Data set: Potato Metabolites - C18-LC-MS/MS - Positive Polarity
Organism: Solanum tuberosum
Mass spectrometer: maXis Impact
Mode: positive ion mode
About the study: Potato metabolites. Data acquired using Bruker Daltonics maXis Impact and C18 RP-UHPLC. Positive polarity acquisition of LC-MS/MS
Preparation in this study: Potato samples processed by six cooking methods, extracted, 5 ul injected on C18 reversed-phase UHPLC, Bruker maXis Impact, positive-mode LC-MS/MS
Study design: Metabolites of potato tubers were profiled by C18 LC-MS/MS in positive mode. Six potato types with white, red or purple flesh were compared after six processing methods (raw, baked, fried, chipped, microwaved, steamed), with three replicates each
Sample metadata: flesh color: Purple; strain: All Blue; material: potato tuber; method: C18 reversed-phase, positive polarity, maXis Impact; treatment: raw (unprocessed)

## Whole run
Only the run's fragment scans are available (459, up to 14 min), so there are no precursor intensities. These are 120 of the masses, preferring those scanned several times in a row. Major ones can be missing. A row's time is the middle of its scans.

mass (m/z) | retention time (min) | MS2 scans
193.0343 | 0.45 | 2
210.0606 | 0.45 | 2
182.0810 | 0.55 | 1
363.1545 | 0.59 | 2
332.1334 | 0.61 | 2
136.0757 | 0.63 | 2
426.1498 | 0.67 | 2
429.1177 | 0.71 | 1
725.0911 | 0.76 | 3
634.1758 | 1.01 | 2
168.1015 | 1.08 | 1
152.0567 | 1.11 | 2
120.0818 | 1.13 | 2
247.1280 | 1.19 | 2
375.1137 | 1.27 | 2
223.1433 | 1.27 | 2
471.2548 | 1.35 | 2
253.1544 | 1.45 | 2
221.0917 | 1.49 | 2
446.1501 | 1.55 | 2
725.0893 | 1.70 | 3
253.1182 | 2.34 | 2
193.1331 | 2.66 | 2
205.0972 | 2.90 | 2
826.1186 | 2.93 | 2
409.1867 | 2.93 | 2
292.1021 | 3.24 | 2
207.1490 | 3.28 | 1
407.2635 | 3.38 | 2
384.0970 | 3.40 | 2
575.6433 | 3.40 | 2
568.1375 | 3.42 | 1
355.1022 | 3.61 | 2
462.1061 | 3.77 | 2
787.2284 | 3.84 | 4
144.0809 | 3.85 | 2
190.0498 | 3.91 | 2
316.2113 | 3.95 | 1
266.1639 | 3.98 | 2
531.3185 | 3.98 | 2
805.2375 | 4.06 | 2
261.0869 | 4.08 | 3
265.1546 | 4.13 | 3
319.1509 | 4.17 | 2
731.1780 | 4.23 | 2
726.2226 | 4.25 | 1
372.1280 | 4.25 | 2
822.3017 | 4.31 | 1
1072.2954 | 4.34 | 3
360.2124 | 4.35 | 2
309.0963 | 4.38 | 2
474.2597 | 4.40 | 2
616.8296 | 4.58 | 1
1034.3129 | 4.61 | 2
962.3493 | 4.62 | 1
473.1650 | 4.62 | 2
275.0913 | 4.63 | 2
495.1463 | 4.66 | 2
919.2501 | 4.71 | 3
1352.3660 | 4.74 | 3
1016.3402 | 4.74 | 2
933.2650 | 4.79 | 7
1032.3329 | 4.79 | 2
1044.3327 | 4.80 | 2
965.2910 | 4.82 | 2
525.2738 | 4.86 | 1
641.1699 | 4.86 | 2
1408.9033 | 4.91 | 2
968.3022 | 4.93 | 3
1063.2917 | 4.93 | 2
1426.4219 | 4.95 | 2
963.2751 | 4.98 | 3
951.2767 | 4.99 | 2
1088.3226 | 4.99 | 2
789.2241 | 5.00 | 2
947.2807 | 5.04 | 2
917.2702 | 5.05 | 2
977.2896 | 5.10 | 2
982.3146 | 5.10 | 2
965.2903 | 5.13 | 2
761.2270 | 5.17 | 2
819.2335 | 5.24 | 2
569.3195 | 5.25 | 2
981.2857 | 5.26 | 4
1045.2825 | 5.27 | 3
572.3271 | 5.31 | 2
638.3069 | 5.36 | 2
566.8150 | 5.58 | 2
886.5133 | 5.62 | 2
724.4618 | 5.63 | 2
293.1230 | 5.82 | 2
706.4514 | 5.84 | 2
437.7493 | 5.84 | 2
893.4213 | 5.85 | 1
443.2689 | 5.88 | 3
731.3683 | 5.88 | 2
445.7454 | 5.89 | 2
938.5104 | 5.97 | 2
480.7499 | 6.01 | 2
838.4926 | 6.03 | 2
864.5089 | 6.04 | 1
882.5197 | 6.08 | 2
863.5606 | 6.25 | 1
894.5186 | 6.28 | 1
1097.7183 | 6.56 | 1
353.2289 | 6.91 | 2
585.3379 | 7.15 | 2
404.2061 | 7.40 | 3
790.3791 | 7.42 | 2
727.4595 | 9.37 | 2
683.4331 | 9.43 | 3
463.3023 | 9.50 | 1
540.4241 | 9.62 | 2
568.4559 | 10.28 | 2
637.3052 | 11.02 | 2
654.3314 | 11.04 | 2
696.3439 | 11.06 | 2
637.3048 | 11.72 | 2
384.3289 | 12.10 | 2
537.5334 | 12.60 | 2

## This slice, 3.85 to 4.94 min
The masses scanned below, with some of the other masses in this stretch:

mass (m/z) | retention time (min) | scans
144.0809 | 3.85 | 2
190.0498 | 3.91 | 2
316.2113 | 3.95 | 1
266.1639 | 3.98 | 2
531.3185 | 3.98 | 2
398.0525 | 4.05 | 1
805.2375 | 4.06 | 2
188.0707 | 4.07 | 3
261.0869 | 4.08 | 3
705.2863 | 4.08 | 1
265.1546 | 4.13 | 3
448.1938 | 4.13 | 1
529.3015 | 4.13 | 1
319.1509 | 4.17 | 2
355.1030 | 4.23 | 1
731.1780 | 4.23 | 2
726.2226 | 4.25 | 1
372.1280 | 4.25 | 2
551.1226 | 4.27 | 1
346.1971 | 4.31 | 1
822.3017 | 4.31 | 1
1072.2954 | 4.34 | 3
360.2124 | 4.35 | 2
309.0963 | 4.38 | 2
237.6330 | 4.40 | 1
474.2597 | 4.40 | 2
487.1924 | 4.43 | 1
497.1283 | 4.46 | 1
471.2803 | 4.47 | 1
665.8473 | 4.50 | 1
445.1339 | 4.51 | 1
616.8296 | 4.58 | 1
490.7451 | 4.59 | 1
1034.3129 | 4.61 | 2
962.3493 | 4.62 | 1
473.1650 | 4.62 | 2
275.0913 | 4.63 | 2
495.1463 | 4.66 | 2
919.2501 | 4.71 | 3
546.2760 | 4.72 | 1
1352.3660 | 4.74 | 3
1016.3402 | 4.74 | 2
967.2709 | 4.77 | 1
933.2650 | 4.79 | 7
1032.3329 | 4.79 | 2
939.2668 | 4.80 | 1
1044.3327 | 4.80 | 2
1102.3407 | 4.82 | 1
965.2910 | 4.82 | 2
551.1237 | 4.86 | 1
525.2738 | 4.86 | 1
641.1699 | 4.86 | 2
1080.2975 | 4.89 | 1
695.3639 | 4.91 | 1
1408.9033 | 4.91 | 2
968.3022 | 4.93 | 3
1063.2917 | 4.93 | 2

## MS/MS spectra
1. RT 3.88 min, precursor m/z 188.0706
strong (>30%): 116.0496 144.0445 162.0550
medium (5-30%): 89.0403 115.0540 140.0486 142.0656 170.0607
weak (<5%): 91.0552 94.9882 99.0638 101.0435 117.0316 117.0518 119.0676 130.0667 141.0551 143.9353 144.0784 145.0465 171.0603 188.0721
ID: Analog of 1-oxo-1,2-dihydroisoquinoline-3-carboxylic acid (O=C(O)c1cc2ccccc2c(=O)[nH]1); mass difference -1.9793, +CH2 -O. (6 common, 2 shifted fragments) Ion C11H10NO2+, neutral C11H9NO2. The scaffold is a hypothesis.
Peaks: 188.0721 precursor; 162.0550 C9H8NO2+; 144.0445 C9H6NO+; 142.0656 C10H8N+; 116.0496 C8H6N+; 115.0540 C9H7+

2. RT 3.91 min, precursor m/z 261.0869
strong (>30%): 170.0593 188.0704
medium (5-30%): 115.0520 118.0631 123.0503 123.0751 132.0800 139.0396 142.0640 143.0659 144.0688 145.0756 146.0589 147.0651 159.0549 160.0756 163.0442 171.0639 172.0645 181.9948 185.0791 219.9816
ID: [M+H]+ of C13H12N2O4; best candidate, uncertain: O=C(O)C1Cc2c([nH]c3ccccc23)C(C(=O)O)N1.
Peaks: 188.0704 C11H10NO2+; 170.0593 C11H8NO+; 160.0756 C10H10NO+; 159.0549 C9H7N2O+; 146.0589 C9H8NO+; 145.0756 C9H9N2+; 139.0396 C7H7O3+; 132.0800 C9H10N+
Candidates for C13H12N2O4 [M+H]+, with the chance of each: O=C(O)C1Cc2c([nH]c3ccccc23)C(C(=O)O)N1 53%; something else 47%

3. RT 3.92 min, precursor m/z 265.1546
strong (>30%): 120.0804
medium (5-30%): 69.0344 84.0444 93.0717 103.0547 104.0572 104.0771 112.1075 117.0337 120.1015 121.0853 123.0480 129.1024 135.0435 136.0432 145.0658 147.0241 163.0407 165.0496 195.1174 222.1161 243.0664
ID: Likely formula C14H20N2O3 ([M+H]+, ion C14H21N2O3+). Likely class: Carboxylic acids and derivatives.
Peaks: 135.0435 C8H7O2+; 129.1024 C6H13N2O+; 120.1015 C5H14NO2+; 120.0804 C8H10N+; 117.0337 C8H5O+; 103.0547 C8H7+; 84.0444 C4H6NO+
Candidates for C14H20N2O3 [M+H]+, with the chance of each: Phenylalanylvaline, CC(C)C(NC(=O)C(N)Cc1ccccc1)C(=O)O 22%; something else 78%

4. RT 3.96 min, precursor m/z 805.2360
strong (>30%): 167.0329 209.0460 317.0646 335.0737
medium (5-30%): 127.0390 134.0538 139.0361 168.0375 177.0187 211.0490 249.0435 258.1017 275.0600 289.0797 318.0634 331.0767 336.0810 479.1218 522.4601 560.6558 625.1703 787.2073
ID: Ion formula C34H45O22+; adduct and structure open. This scan alone may not settle the call.

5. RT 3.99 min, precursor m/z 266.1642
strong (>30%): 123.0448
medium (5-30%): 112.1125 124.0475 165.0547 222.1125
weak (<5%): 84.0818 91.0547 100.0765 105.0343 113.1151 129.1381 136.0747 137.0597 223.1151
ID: Fragments with one fitting formula: 112.1125 C7H14N+. Formula: undetermined. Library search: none.

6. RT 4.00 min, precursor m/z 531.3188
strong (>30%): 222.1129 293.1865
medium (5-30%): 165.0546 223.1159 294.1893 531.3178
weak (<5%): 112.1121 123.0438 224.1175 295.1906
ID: Likely Kukoamine A, O=C(CCc1ccc(O)c(O)c1)NCCCNCCCCNCCCNC(=O)CCc1ccc(O)c(O)c1 (C28H42N4O6, [M+H]+). Likely class: Phenols.
Peaks: 531.3178 precursor; 293.1865 C16H25N2O3+ from *CCCCNCCCNC(=O)CCc1ccc(O)c(O)c1; 222.1129 C12H16NO3+ from *CCCNC(=O)CCc1ccc(O)c(O)c1; 165.0546 C9H9O3+ from *C(=O)CCc1ccc(O)c(O)c1
Candidates for C28H42N4O6 [M+H]+, with the chance of each: Kukoamine A, O=C(CCc1ccc(O)c(O)c1)NCCCNCCCCNCCCNC(=O)CCc1ccc(O)c(O)c1 80%; Kukoamine B, NCCCN(CCCCNCCCNC(=O)CCc1ccc(O)c(O)c1)C(=O)CCc1ccc(O)c(O)c1 14%; something else 6%

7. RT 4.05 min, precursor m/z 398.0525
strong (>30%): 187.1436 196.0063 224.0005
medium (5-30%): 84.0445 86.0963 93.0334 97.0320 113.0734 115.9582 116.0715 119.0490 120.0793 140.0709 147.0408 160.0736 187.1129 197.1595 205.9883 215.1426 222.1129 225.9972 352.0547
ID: Fragments with one fitting formula: 140.0709 C7H10NO2+, 86.0963 C5H12N+, 84.0445 C4H6NO+. Commonly read as 86.0963 (leucine or isoleucine immonium), though other structures fit. Formula: undetermined. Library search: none.

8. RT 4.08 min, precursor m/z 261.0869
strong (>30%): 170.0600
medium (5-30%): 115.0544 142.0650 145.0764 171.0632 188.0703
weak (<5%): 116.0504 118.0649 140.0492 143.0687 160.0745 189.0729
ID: Ion formula C13H13N2O4+; adduct and structure open.
Peaks: 188.0703 C11H10NO2+; 170.0600 C11H8NO+; 145.0764 C9H9N2+; 142.0650 C10H8N+; 115.0544 C9H7+

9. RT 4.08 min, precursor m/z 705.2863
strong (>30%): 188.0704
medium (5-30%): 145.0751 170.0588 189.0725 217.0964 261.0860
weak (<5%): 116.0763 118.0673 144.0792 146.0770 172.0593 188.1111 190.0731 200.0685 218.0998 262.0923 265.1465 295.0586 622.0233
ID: Fragments with one fitting formula: 145.0751 C9H9N2+. Formula: undetermined. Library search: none.

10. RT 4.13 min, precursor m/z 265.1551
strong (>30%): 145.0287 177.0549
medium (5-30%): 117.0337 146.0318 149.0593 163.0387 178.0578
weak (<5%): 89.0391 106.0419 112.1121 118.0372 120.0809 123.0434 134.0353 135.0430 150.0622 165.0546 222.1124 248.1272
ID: [M+H]+ of Feruloylputrescine (C14H20N2O3); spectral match. COc1cc(C=CC(=O)NCCCCN)ccc1O. (Phenylpropanoids and polyketides > Cinnamic acids and derivatives).
Peaks: 248.1272 C14H18NO3+; 177.0549 C10H9O3+ feruloyl acylium; 163.0387 C9H7O3+ caffeoyl acylium; 149.0593 C9H9O2+ from *C=Cc1ccc(O)c(OC)c1; 145.0287 C9H5O2+; 135.0430 C8H7O2+; 117.0337 C8H5O+; 89.0391 C7H5+

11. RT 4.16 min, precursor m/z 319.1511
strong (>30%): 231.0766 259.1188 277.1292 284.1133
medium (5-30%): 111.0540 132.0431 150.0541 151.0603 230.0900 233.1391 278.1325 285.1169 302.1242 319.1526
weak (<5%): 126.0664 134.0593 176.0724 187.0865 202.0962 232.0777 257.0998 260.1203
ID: Likely formula C14H18N6O3 ([M+H]+, ion C14H19N6O3+).
Peaks: 319.1526 precursor; 302.1242 C14H16N5O3+; 284.1133 C14H14N5O2+; 277.1292 C13H17N4O3+; 259.1188 C13H15N4O2+; 233.1391 C12H17N4O+; 231.0766 C12H11N2O3+; 187.0865 C11H11N2O+; 150.0541 C8H8NO2+; 134.0593 C8H8NO+

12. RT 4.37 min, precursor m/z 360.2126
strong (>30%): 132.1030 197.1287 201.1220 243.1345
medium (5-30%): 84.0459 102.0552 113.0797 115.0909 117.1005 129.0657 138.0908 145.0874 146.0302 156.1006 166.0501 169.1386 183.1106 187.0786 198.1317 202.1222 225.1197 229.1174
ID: Likely formula C16H29N3O6 ([M+H]+, ion C16H30N3O6+). This scan alone may not settle the call.
Peaks: 243.1345 C11H19N2O4+; 229.1174 C10H17N2O4+; 202.1222 C13H16NO+; 197.1287 C10H17N2O2+; 166.0501 C8H8NO3+; 138.0908 C8H12NO+; 129.0657 C5H9N2O2+; 102.0552 C4H8NO2+
Candidates for C16H29N3O6 [M+H]+, with the chance of each: Glu-Val-Leu, CC(C)CC(NC(=O)C(NC(=O)C(N)CCC(=O)O)C(C)C)C(=O)O 7%; Val-Glu-Leu, CC(C)CC(NC(=O)C(CCC(=O)O)NC(=O)C(N)C(C)C)C(=O)O 3%; something else 90%

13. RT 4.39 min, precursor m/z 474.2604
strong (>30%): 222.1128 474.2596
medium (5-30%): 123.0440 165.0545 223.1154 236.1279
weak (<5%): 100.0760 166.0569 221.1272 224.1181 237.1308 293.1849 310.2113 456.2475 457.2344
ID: Likely Di-dihydrocaffeoyl spermidine, O=C(CCc1ccc(O)c(O)c1)NCCCCNCCCNC(=O)CCc1ccc(O)c(O)c1 (C25H35N3O6, [M+H]+). Likely class: Phenols.
Peaks: 474.2596 precursor; 236.1279 C13H18NO3+ from *CCCCNC(=O)CCc1ccc(O)c(O)c1; 222.1128 C12H16NO3+ from *CCCNC(=O)CCc1ccc(O)c(O)c1; 165.0545 C9H9O3+ from *C(=O)CCc1ccc(O)c(O)c1; 123.0440 C7H7O2+ from *Cc1ccc(O)c(O)c1
Candidates for C25H35N3O6 [M+H]+, with the chance of each: Di-dihydrocaffeoyl spermidine, O=C(CCc1ccc(O)c(O)c1)NCCCCNCCCNC(=O)CCc1ccc(O)c(O)c1 81%; NCCCCN(CCCNC(=O)CCc1ccc(O)c(O)c1)C(=O)CCc1ccc(O)c(O)c1 6%; NCCCNCCCCN(C(=O)CCc1ccc(O)c(O)c1)C(=O)CCc1ccc(O)c(O)c1 3%; NCCCN(CCCCNC(=O)CCc1ccc(O)c(O)c1)C(=O)CCc1ccc(O)c(O)c1 3%; something else 7%

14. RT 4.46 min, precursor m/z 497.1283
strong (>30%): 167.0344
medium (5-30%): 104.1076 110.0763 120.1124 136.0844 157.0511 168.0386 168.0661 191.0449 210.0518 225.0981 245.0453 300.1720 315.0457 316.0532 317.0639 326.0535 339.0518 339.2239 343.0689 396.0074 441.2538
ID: Losses from the precursor: C6H12O6 to 317.0639. Fragments with one fitting formula: 168.0661 C8H10NO3+, 120.1124 C4H14N3O+, 104.1076 C5H14NO+. Formula: undetermined. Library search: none.

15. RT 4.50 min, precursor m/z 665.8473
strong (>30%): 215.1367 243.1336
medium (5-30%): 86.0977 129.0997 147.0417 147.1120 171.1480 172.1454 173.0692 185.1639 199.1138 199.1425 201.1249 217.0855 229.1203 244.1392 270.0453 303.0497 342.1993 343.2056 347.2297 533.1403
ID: Fragments with one fitting formula: 147.1120 C6H15N2O2+. Formula: undetermined. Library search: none.

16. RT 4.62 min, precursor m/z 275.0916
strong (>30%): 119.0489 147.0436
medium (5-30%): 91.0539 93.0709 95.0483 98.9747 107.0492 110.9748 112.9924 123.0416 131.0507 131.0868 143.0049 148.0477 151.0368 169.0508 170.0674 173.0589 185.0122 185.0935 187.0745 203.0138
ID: Likely formula C15H14O5 ([M+H]+, ion C15H15O5+). This scan alone may not settle the call.
Peaks: 187.0745 C12H11O2+; 173.0589 C11H9O2+; 147.0436 C9H7O2+; 119.0489 C8H7O+; 107.0492 C7H7O+; 95.0483 C6H7O+; 91.0539 C7H7+

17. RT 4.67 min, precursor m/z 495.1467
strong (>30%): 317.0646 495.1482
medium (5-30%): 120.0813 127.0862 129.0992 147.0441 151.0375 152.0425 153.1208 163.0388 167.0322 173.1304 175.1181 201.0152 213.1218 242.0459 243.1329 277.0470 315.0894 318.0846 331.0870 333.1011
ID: Fragments with one fitting formula: 120.0813 C8H10N+. Commonly read as 120.0813 (phenylalanine immonium), though other structures fit. Formula: undetermined. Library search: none.

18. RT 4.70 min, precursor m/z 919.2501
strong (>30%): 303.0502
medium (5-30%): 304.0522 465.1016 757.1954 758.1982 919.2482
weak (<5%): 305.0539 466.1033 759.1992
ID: Tentatively Delphinidin-3-coumaroyl rutinoside-5-glucoside, CC1OC(OCC2OC(Oc3cc4c(OC5OC(CO)C(O)C(O)C5O)cc(O)cc4[o+]c3-c3cc(O)c(O)c(O)c3)C(O)C(O)C2O)C(O)C(O)C1OC(=O)C=Cc1ccc(O)cc1 or a related isomer (C42H47O23, [M]+). Likely class: Flavonoids.
Peaks: 919.2482 precursor; 757.1954 C36H37O18+; 465.1016 C21H21O12+; 303.0502 C15H11O7+

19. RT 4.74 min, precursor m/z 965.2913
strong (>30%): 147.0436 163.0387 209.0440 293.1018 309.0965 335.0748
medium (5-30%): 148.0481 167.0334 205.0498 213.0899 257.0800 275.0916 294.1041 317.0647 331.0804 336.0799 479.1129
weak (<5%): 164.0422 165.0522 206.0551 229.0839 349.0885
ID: Ion formula probably C44H53O24+.
Peaks: 479.1129 C29H19O7+; 335.0748 C16H15O8+; 331.0804 C17H15O7+; 317.0647 C16H13O7+; 309.0965 C15H17O7+; 293.1018 C15H17O6+; 275.0916 C15H15O5+; 257.0800 C15H13O4+; 213.0899 C14H13O2+; 209.0440 C10H9O5+; 205.0498 C11H9O4+; 167.0334 C8H7O4+; 163.0387 C9H7O3+; 147.0436 C9H7O2+

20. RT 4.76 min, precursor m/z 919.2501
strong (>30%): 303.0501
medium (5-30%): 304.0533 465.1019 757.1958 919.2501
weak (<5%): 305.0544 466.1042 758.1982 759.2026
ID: Tentatively Delphinidin-3-coumaroyl rutinoside-5-glucoside, CC1OC(OCC2OC(Oc3cc4c(OC5OC(CO)C(O)C(O)C5O)cc(O)cc4[o+]c3-c3cc(O)c(O)c(O)c3)C(O)C(O)C2O)C(O)C(O)C1OC(=O)C=Cc1ccc(O)cc1 or a related isomer (C42H47O23, [M]+). Likely class: Flavonoids.
Peaks: 919.2501 precursor; 757.1958 C36H37O18+; 465.1019 C21H21O12+; 303.0501 C15H11O7+

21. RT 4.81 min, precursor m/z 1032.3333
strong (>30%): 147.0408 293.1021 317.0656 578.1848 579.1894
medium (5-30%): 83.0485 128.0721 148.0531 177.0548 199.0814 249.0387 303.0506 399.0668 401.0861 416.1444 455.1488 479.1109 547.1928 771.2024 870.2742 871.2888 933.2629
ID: Ion formula probably C48H58NO24+.
Peaks: 933.2629 C43H49O23+; 578.1848 C27H32NO13+; 479.1109 C29H19O7+; 455.1488 C28H23O6+; 416.1444 C32H18N+; 401.0861 C20H17O9+; 317.0656 C16H13O7+; 303.0506 C15H11O7+; 293.1021 C15H17O6+; 249.0387 C12H9O6+; 199.0814 C6H15O7+; 177.0548 C10H9O3+; 83.0485 C5H7O+

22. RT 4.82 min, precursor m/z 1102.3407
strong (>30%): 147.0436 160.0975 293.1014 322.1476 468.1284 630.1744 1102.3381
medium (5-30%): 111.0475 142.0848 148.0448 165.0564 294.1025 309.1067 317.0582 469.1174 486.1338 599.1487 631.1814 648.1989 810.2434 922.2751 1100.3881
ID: Losses from the precursor: C6H12O6 to 922.2751. Fragments with one fitting formula: 160.0975 C7H14NO3+. Formula: undetermined. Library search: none.

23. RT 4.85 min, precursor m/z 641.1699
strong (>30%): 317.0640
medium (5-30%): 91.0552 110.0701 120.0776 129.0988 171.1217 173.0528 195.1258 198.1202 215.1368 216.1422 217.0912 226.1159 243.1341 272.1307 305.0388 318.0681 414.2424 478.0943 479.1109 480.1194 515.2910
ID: Likely Isorhamnetin-3,7-di-O-glucoside, COc1cc(-c2oc3cc(OC4OC(CO)C(O)C(O)C4O)cc(O)c3c(=O)c2OC2OC(CO)C(O)C(O)C2O)ccc1O or a close isomer (C28H32O17, [M+H]+). Likely class: Flavonoids.
Peaks: 317.0640 C16H13O7+

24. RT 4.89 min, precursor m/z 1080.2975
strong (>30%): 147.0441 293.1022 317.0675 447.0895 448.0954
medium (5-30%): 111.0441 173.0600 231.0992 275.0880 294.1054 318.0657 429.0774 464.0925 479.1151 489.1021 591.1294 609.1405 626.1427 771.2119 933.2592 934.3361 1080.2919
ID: Fragments with one fitting formula: 111.0441 C6H7O2+. Formula: undetermined. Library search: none.

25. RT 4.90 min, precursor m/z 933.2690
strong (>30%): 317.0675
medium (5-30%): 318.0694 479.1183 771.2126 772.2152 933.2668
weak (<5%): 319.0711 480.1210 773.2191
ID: Ion formula C43H49O23+; adduct and structure open. This scan alone may not settle the call.

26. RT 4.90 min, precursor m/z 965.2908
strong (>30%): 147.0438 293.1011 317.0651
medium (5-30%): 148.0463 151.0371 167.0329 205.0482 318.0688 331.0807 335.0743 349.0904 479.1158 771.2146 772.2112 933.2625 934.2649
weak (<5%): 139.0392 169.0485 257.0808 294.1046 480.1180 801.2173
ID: Ion formula probably C44H53O24+.
Peaks: 933.2625 C43H49O23+; 479.1158 C22H23O12+; 349.0904 C17H17O8+; 335.0743 C16H15O8+; 331.0807 C17H15O7+; 317.0651 C16H13O7+; 293.1011 C15H17O6+; 205.0482 C11H9O4+; 167.0329 C8H7O4+; 147.0438 C9H7O2+; 139.0392 C7H7O3+

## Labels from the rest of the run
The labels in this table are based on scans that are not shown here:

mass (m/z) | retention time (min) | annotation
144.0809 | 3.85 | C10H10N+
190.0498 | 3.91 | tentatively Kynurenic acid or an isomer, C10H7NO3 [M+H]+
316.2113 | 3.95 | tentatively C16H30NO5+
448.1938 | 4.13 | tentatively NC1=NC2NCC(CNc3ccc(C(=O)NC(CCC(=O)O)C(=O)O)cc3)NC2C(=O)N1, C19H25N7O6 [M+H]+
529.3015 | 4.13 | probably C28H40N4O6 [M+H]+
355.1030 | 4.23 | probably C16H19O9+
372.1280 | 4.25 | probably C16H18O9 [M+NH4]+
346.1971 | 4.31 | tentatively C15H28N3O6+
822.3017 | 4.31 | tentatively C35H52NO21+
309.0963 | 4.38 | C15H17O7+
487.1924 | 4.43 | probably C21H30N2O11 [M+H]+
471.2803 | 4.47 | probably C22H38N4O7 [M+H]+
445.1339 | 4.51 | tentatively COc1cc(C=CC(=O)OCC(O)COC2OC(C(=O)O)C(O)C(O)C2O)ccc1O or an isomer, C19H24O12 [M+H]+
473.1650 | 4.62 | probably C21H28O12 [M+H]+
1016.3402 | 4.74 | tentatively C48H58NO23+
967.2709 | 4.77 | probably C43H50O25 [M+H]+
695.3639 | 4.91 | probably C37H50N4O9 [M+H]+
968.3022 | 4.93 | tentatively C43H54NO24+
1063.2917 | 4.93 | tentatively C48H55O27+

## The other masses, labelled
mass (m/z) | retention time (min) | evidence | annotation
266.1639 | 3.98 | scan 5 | unknown
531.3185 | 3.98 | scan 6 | likely Kukoamine A, C28H42N4O6 [M+H]+
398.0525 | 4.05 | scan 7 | unknown
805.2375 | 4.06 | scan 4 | probably C34H45O22+
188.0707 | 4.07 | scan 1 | C11H10NO2+
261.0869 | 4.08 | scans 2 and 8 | tentatively O=C(O)C1Cc2c([nH]c3ccccc23)C(C(=O)O)N1, C13H12N2O4 [M+H]+
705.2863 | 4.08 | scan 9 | unknown
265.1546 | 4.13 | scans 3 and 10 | putatively Feruloylputrescine, C14H20N2O3 [M+H]+
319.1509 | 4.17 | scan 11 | probably C14H18N6O3 [M+H]+
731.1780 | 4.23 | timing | probably [2M+Na]+ of the molecule that gives 372.1280 (C16H18O9)
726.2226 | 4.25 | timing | probably [2M+NH4]+ of the molecule that gives 372.1280 (C16H18O9)
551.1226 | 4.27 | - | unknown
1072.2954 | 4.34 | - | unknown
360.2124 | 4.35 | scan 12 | probably C16H29N3O6 [M+H]+
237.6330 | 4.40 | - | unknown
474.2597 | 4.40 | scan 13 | likely Di-dihydrocaffeoyl spermidine, C25H35N3O6 [M+H]+
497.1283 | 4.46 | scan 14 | unknown
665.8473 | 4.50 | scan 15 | unknown
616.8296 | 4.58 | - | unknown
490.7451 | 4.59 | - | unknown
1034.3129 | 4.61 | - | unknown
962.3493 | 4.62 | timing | probably [2M+NH4]+ of the molecule that gives 473.1650 (C21H28O12)
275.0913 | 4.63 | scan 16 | probably C15H14O5 [M+H]+
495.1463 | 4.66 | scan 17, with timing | probably [M+Na]+ of the molecule that gives 473.1650 (C21H28O12)
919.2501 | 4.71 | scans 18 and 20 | tentatively Delphinidin-3-coumaroyl rutinoside-5-glucoside or an isomer, C42H47O23 [M]+
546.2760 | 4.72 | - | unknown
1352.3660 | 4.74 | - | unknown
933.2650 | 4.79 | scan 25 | probably C43H49O23+
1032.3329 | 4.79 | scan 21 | tentatively C48H58NO24+
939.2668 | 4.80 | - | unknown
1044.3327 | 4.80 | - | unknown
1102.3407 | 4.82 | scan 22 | unknown
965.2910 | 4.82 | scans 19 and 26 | tentatively C44H53O24+
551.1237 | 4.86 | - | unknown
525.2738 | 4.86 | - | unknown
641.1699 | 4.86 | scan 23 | likely Isorhamnetin-3,7-di-O-glucoside or an isomer, C28H32O17 [M+H]+
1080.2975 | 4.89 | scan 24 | unknown
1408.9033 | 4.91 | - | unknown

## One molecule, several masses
- At 4.25 min, 3 masses probably come from one molecule, C16H18O9: 372.1280 [M+NH4]+, 731.1780 [2M+Na]+ and 726.2226 [2M+NH4]+.
- At 4.62 min, 3 masses probably come from one molecule, C21H28O12: 473.1650 [M+H]+, 495.1463 [M+Na]+ and 962.3493 [2M+NH4]+.